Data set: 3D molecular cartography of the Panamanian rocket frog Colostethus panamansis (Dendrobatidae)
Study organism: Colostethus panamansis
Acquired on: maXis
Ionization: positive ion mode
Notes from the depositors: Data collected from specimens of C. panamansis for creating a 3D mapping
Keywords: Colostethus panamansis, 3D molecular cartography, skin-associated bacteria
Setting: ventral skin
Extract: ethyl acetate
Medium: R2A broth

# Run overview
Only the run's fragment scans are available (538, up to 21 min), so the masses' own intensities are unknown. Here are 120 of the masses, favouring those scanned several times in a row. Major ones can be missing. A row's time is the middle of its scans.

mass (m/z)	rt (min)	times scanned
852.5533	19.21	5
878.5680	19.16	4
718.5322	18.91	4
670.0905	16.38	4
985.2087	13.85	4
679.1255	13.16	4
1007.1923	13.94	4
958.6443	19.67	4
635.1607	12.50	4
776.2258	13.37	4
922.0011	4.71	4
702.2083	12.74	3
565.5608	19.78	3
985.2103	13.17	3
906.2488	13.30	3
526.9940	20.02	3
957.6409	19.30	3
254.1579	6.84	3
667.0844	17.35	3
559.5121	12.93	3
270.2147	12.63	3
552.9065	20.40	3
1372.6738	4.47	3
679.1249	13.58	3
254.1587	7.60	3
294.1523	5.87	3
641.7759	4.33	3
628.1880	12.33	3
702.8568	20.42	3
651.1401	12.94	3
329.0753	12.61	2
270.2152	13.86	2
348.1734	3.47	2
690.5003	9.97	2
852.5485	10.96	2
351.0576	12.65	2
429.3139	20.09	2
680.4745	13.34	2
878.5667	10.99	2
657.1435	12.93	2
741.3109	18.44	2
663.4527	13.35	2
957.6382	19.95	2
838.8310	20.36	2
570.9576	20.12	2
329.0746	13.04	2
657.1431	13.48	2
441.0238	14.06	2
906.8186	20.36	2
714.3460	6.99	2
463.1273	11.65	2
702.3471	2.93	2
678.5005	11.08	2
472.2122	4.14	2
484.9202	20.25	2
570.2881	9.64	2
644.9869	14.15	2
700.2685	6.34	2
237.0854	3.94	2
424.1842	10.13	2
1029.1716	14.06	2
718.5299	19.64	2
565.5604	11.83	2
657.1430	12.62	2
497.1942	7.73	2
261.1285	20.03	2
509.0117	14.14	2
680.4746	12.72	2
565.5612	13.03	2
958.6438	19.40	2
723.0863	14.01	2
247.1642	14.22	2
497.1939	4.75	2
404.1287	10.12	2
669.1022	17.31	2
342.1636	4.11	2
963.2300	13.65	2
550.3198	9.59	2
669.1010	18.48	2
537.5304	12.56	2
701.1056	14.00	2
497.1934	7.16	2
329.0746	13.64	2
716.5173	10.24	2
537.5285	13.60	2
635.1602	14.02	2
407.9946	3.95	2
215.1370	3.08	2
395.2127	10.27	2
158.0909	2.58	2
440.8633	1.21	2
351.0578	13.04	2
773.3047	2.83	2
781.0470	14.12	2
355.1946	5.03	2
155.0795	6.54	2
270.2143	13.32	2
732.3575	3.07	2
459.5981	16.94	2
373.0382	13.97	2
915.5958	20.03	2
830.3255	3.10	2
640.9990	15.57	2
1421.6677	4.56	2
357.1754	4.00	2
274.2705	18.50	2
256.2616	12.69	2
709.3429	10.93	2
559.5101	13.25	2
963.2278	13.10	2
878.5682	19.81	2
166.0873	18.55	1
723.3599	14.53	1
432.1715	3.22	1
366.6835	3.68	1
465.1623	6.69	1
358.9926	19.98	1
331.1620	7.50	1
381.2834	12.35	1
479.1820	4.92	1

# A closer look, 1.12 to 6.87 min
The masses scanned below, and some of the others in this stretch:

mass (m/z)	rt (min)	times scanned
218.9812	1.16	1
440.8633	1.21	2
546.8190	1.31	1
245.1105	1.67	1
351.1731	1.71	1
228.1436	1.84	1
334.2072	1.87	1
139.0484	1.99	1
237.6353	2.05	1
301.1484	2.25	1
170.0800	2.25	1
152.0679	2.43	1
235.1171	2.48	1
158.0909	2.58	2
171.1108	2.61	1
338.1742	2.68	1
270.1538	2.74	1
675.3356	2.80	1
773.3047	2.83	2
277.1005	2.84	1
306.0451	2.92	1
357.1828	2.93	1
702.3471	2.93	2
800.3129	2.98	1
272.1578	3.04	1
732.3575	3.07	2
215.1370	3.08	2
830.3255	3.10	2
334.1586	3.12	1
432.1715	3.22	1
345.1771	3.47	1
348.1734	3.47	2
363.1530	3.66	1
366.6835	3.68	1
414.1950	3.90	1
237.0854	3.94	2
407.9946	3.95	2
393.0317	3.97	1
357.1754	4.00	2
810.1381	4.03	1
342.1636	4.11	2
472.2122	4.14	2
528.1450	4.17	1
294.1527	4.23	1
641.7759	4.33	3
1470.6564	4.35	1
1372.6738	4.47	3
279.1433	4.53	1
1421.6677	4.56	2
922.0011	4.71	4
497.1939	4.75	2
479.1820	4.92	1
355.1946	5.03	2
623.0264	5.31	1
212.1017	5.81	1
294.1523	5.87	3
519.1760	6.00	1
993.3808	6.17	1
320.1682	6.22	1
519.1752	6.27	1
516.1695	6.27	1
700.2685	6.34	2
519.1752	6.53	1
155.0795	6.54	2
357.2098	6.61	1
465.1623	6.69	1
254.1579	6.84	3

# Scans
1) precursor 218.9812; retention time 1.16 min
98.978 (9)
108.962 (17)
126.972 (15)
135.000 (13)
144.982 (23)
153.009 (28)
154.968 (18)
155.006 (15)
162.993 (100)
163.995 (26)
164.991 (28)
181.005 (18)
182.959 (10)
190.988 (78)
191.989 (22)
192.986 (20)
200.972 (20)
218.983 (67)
Likely inorganic or metal-containing ion.

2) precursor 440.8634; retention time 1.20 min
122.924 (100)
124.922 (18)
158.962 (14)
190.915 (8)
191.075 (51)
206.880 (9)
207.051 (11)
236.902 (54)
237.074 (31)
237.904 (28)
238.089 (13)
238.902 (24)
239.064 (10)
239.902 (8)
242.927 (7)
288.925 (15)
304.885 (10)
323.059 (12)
Likely inorganic or metal-containing ion. A better scan would help confirm this.

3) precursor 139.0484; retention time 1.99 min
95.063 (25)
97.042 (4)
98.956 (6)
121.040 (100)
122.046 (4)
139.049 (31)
Likely formula C6H6N2O2 ([M+H]+, ion C6H7N2O2+).
Annotated peaks:
  121.040 C6H5N2O+ (loss of H2O)
  139.049 C6H7N2O2+ precursor
Possible structures for C6H6N2O2 [M+H]+ (probability):
  2-aminonicotinic acid, Nc1ncccc1C(=O)O (17%)
  Urocanic acid, O=C(O)C=Cc1cnc[nH]1 (10%)
  4-aminonicotinic acid, Nc1ccncc1C(=O)O (9%)
  none of these (64%)

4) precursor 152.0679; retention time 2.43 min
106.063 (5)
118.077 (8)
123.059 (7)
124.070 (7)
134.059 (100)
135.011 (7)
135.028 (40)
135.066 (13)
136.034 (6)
Formula candidates: C6H11NNaO2+ 0.20. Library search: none.

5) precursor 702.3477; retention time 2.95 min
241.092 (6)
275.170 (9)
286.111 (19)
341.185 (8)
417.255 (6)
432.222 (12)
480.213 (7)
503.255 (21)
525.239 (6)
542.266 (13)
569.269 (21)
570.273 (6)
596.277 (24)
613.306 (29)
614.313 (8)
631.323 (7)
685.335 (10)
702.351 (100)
No confident formula. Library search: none.

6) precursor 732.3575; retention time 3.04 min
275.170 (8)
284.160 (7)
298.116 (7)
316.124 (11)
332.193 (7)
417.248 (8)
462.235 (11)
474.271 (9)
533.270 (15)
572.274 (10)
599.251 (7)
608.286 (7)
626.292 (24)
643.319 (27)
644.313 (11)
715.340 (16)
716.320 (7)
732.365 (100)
Formula candidates: C38H54NO13+ 0.13. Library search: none.

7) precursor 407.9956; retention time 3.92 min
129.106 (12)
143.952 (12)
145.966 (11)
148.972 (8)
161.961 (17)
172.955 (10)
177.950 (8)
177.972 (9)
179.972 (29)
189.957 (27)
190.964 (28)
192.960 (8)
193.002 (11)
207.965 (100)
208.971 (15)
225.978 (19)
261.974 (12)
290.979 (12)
Formula candidates: C15H10N3O7S2+ 0.12. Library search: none.

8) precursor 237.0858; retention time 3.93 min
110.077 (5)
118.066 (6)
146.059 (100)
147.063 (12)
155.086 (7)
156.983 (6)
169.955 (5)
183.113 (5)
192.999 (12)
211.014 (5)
Ion formula probably C11H13N2O4+. A better scan would help confirm this.
Annotated peaks:
  118.066 C8H8N+
  146.059 C9H8NO+ (loss of C2H5NO3)
Possible structures for C11H12N2O4 [M+H]+ (probability):
  3-(3-hydroxy-2-oxo-2,3-dihydro-1H-indol-3-yl)-alanine, NC(CC1(O)C(=O)Nc2ccccc21)C(=O)O (17%)
  Formylkynurenine, NC(CC(=O)c1ccccc1NC=O)C(=O)O (9%)
  none of these (74%)

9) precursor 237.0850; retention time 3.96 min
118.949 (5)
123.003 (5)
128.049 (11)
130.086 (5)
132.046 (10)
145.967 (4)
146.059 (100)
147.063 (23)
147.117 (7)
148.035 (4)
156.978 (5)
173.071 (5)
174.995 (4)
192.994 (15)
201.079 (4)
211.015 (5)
Ion formula probably C11H13N2O4+. A better scan would help confirm this.
Annotated peaks:
  128.049 C9H6N+
  146.059 C9H8NO+ (loss of C2H5NO3)
  173.071 C10H9N2O+ (loss of CH2O2 + H2O)
Possible structures for C11H12N2O4 [M+H]+ (probability):
  3-(3-hydroxy-2-oxo-2,3-dihydro-1H-indol-3-yl)-alanine, NC(CC1(O)C(=O)Nc2ccccc21)C(=O)O (17%)
  Formylkynurenine, NC(CC(=O)c1ccccc1NC=O)C(=O)O (9%)
  none of these (74%)

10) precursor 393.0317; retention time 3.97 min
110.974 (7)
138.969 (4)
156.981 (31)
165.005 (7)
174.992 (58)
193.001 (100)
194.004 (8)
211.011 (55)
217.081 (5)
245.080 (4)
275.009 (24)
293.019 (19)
Formula candidates: C15H13N4O5S2+ 0.10. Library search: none.

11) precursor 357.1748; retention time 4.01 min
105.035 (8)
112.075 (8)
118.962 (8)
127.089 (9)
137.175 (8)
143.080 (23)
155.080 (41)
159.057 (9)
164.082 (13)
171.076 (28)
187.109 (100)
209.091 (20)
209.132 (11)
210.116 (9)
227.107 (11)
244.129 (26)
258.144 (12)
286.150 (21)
No confident formula. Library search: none.

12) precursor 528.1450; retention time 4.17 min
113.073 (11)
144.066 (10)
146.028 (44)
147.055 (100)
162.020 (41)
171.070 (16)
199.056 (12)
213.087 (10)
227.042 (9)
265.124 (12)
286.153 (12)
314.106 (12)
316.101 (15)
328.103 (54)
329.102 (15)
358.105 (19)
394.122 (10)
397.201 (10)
By mass alone: 113.073 C5H9N2O+. Formula candidates: C25H26N3O8S+ 0.09. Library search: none.

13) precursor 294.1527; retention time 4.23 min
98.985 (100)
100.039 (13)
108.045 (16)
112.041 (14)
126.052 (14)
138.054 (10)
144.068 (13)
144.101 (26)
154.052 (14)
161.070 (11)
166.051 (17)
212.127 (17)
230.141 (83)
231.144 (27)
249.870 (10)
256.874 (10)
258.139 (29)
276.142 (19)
Ion formula probably C12H24NO7+. A better scan would help confirm this.

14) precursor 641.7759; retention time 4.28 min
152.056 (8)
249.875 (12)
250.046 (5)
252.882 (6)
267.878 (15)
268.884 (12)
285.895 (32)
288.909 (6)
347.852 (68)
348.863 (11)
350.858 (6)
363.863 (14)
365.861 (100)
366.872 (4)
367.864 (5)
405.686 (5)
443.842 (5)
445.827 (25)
Likely inorganic or metal-containing ion.

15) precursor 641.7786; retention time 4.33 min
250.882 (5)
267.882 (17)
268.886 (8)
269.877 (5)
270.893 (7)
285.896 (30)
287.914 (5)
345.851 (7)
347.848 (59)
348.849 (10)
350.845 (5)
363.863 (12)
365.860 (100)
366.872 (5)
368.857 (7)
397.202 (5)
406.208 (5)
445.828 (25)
Likely inorganic or metal-containing ion.

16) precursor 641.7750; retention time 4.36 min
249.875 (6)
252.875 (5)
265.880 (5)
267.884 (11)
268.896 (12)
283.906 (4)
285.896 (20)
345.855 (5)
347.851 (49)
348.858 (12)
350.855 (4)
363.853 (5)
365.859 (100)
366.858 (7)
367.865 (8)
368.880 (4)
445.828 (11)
Likely inorganic or metal-containing ion.

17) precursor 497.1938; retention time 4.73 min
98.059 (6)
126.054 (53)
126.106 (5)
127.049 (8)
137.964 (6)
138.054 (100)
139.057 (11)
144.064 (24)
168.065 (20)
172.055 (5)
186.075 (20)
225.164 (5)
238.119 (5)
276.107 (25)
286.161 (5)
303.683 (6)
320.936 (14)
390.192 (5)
Tentatively (NAG)(NAM)-None, CC(=O)NC1C(OC2C(CO)OC(O)C(NC(C)=O)C2OC(C)C(=O)O)OC(CO)C(O)C1O or a related isomer (C19H32N2O13, [M+H]+). Class: Organooxygen compounds.
Annotated peaks:
  98.059 C5H8NO+
  126.054 C6H8NO2+
  127.049 C5H7N2O2+
  138.054 C7H8NO2+
  144.064 C6H10NO3+
  168.065 C8H10NO3+
  186.075 C8H12NO4+
  225.164 C17H21+
  276.107 C11H18NO7+

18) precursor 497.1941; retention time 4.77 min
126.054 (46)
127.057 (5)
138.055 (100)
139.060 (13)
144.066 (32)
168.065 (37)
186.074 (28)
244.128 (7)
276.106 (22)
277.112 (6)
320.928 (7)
[M+H]+ of C19H32N2O13; probably (NAG)(NAM)-None, CC(=O)NC1C(OC2C(CO)OC(O)C(NC(C)=O)C2OC(C)C(=O)O)OC(CO)C(O)C1O or a near isomer. Class: Organooxygen compounds.
Annotated peaks:
  126.054 C6H8NO2+
  138.055 C7H8NO2+
  144.066 C6H10NO3+
  168.065 C8H10NO3+
  186.074 C8H12NO4+
  276.106 C11H18NO7+
Possible structures for C19H32N2O13 [M+H]+ (probability):
  (NAG)(NAM)-None, CC(=O)NC1C(OC2C(CO)OC(O)C(NC(C)=O)C2OC(C)C(=O)O)OC(CO)C(O)C1O (11%)
  beta-MurNAc-(1->4)-GlcpNAc, CC(=O)NC1C(O)OC(CO)C(OC2OC(CO)C(O)C(OC(C)C(=O)O)C2NC(C)=O)C1O (11%)
  none of these (78%)

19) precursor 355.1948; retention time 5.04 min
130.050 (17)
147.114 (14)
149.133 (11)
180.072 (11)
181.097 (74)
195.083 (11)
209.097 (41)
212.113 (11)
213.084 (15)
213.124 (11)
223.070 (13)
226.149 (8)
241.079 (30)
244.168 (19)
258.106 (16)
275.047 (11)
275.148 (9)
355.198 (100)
By mass alone: 149.133 C11H17+. No confident formula. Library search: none.

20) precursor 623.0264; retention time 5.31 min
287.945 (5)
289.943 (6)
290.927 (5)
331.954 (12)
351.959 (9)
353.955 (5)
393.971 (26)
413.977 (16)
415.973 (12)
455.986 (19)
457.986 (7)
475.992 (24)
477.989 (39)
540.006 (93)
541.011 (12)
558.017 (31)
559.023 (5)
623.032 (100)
Likely inorganic or metal-containing ion.

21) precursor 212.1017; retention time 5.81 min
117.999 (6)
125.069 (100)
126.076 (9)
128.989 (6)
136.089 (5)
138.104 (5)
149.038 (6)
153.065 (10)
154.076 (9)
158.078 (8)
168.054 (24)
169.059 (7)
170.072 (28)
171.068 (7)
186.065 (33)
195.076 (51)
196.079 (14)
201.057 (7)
Likely formula C9H13N3O3 ([M+H]+, ion C9H14N3O3+). A better scan would help confirm this.
Annotated peaks:
  125.069 C6H9N2O+ (loss of C3H5NO2)
  153.065 C7H9N2O2+ (loss of C2H5NO)
  195.076 C9H11N2O3+ (loss of NH3)

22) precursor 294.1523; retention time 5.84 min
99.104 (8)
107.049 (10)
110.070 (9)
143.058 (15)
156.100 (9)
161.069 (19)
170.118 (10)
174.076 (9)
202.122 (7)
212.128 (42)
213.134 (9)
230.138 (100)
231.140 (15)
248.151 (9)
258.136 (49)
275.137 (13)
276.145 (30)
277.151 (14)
Likely formula C12H23NO7 ([M+H]+, ion C12H24NO7+). A better scan would help confirm this.
Annotated peaks:
  107.049 C7H7O+
  170.118 C9H16NO2+
  174.076 C7H12NO4+
  212.128 C11H18NO3+
  230.138 C11H20NO4+ (loss of CH2O2 + H2O)
  248.151 C11H22NO5+ (loss of CH2O2)
  258.136 C12H20NO5+ (loss of 2 H2O)
  276.145 C12H22NO6+ (loss of H2O)

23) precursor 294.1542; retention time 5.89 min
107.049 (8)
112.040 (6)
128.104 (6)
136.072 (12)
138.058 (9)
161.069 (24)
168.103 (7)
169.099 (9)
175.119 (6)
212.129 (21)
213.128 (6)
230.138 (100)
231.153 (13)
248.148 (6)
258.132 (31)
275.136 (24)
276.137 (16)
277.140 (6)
Likely formula C12H23NO7 ([M+H]+, ion C12H24NO7+).
Annotated peaks:
  107.049 C7H7O+
  112.040 C5H6NO2+
  168.103 C9H14NO2+
  212.129 C11H18NO3+
  230.138 C11H20NO4+ (loss of CH2O2 + H2O)
  248.148 C11H22NO5+ (loss of CH2O2)
  258.132 C12H20NO5+ (loss of 2 H2O)

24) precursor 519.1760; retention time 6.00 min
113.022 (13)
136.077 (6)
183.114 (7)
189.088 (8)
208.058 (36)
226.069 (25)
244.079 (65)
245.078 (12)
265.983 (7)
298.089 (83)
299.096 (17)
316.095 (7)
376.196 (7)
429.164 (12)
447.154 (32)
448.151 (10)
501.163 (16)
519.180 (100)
Mass differences fit H2O to 501.163. Formula candidates: C28H27N2O8+ 0.20. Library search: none.

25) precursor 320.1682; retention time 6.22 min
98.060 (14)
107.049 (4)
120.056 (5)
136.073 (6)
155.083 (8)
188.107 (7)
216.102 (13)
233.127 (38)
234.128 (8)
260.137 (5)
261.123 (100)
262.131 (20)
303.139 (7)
Tentatively N=C(N)NCCCC1NC(=O)C(Cc2ccc(O)cc2)NC1=O or a related isomer (C15H21N5O3, [M+H]+).
Annotated peaks:
  98.060 C5H8NO+
  107.049 C7H7O+
  120.056 C6H6N3+
  136.073 C3H10N3O3+
  155.083 C7H11N2O2+
  188.107 C12H14NO+
  216.102 C13H14NO2+
  233.127 C13H17N2O2+ (loss of C2H5N3O)
  260.137 C14H18N3O2+ (loss of CH4N2O)
  261.123 C14H17N2O3+ (loss of CH5N3)
  262.131 C12H16N5O2+ (loss of C3H6O)

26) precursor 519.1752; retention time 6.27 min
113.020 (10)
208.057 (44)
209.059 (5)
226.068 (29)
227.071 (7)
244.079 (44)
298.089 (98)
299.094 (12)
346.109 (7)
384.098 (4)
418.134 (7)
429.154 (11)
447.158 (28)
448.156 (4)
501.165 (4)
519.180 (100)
Formula candidates: C26H28N2NaO8+ 0.12; C28H27N2O8+ 0.10. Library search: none.

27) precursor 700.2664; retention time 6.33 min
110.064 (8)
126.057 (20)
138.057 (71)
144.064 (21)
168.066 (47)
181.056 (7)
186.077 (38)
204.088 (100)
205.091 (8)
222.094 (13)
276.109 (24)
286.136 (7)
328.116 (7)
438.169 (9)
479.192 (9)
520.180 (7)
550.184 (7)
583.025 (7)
Ion formula probably C28H46NO19+.
Annotated peaks:
  126.057 C6H8NO2+
  138.057 C7H8NO2+
  144.064 C6H10NO3+
  168.066 C8H10NO3+
  186.077 C8H12NO4+
  204.088 C8H14NO5+
  276.109 C11H18NO7+
  328.116 C18H18NO5+
  479.192 C17H35O15+
  520.180 C25H30NO11+

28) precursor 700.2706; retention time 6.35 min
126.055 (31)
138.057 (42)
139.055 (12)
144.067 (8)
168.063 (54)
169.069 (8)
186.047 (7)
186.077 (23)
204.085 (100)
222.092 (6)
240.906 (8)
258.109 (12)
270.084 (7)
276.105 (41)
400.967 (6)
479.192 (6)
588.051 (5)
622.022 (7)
Tentatively CC(=O)NC1C(O)OC(CO)C(OC2OC(CO)C(OC3OC(CO)C(O)C(O)C3NC(C)=O)C(OC(C)C(=O)O)C2NC(C)=O)C1O or a related isomer (C27H45N3O18, [M+H]+). Class: Organooxygen compounds.
Annotated peaks:
  126.055 C6H8NO2+
  138.057 C7H8NO2+
  139.055 C11H7+
  144.067 C6H10NO3+
  186.077 C8H12NO4+
  204.085 C8H14NO5+
  222.092 C15H12NO+
  258.109 C10H16N3O5+
Possible structures for C27H45N3O18 [M+H]+ (probability):
  CC(=O)NC1C(O)OC(CO)C(OC2OC(CO)C(OC3OC(CO)C(O)C(O)C3NC(C)=O)C(OC(C)C(=O)O)C2NC(C)=O)C1O (41%)
  none of these (59%)

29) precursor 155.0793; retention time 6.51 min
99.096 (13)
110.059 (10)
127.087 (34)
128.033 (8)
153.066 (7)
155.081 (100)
Likely formula C7H10N2O2 ([M+H]+, ion C7H11N2O2+).
Annotated peaks:
  110.059 C6H8NO+ (loss of CH3NO)
  127.087 C6H11N2O+ (loss of CO)
  155.081 C7H11N2O2+ precursor
Possible structures for C7H10N2O2 [M+H]+ (probability):
  Cyclo-prolylglycine, O=C1NCC(=O)N2CCCC12 (10%)
  none of these (90%)

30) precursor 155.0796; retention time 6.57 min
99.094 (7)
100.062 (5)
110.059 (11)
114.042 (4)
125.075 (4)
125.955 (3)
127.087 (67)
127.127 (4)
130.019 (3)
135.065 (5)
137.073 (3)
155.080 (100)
Likely formula C7H10N2O2 ([M+H]+, ion C7H11N2O2+).
Annotated peaks:
  110.059 C6H8NO+ (loss of CH3NO)
  127.087 C6H11N2O+ (loss of CO)
  137.073 C7H9N2O+ (loss of H2O)
  155.080 C7H11N2O2+ precursor
Possible structures for C7H10N2O2 [M+H]+ (probability):
  Cyclo-prolylglycine, O=C1NCC(=O)N2CCCC12 (10%)
  none of these (90%)

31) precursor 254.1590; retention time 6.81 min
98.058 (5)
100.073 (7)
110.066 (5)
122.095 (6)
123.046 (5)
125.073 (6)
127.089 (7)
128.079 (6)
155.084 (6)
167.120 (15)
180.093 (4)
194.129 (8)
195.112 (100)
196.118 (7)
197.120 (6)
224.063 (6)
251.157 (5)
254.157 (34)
Likely formula C11H19N5O2 ([M+H]+, ion C11H20N5O2+). A better scan would help confirm this.
Annotated peaks:
  122.095 C8H12N+
  125.073 C6H9N2O+
  194.129 C10H16N3O+ (loss of CH4N2O)
  195.112 C10H15N2O2+ (loss of CH5N3)
  196.118 C8H14N5O+ (loss of C3H6O)
Possible structures for C11H19N5O2 [M+H]+ (probability):
  Verpacamide A, NC(N)=NCCCC1NC(=O)C2CCCN2C1=O (36%)
  none of these (64%)

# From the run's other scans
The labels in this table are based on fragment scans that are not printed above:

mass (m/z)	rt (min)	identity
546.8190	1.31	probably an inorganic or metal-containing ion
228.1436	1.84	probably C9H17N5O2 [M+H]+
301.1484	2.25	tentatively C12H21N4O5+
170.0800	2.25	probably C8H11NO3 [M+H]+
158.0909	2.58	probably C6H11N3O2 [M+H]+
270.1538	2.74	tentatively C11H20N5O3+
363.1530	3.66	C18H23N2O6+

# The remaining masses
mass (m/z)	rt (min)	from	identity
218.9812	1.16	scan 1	probably an inorganic or metal-containing ion
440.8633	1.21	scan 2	probably an inorganic or metal-containing ion
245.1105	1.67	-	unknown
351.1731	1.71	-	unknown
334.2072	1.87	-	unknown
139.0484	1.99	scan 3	probably C6H6N2O2 [M+H]+
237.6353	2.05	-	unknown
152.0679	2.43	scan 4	unknown
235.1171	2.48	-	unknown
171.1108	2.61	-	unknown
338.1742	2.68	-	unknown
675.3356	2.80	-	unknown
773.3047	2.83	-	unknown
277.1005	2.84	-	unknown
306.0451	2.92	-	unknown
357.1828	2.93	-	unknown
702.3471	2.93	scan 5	unknown
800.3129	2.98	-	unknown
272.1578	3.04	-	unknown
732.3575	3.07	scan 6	unknown
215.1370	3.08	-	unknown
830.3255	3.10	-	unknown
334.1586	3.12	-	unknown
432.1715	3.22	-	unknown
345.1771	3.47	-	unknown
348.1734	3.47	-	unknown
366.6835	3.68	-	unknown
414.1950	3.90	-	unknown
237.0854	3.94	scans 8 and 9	tentatively C11H13N2O4+
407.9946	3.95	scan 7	unknown
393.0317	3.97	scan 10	unknown
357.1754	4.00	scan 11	unknown
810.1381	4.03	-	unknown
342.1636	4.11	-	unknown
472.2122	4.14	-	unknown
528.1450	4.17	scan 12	unknown
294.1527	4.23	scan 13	tentatively C12H24NO7+
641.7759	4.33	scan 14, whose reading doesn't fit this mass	unknown
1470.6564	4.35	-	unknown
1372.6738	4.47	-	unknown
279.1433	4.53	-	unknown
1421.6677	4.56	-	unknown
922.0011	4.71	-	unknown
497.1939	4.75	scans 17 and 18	likely (NAG)(NAM)-None or an isomer, C19H32N2O13 [M+H]+
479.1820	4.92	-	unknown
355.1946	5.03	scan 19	unknown
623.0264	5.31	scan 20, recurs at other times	probably an inorganic or metal-containing ion (perhaps background, or a peak's tail)
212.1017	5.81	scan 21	probably C9H13N3O3 [M+H]+
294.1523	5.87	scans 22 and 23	probably C12H23NO7 [M+H]+
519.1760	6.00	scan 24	unknown
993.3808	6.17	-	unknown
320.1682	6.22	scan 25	tentatively N=C(N)NCCCC1NC(=O)C(Cc2ccc(O)cc2)NC1=O or an isomer, C15H21N5O3 [M+H]+
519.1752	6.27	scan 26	unknown
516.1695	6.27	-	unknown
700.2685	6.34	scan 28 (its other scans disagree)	tentatively CC(=O)NC1C(O)OC(CO)C(OC2OC(CO)C(OC3OC(CO)C(O)C(O)C3NC(C)=O)C(OC(C)C(=O)O)C2NC(C)=O)C1O or an isomer, C27H45N3O18 [M+H]+
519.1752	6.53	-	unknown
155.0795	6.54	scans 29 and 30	probably C7H10N2O2 [M+H]+
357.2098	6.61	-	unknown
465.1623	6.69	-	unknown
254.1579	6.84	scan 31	probably C11H19N5O2 [M+H]+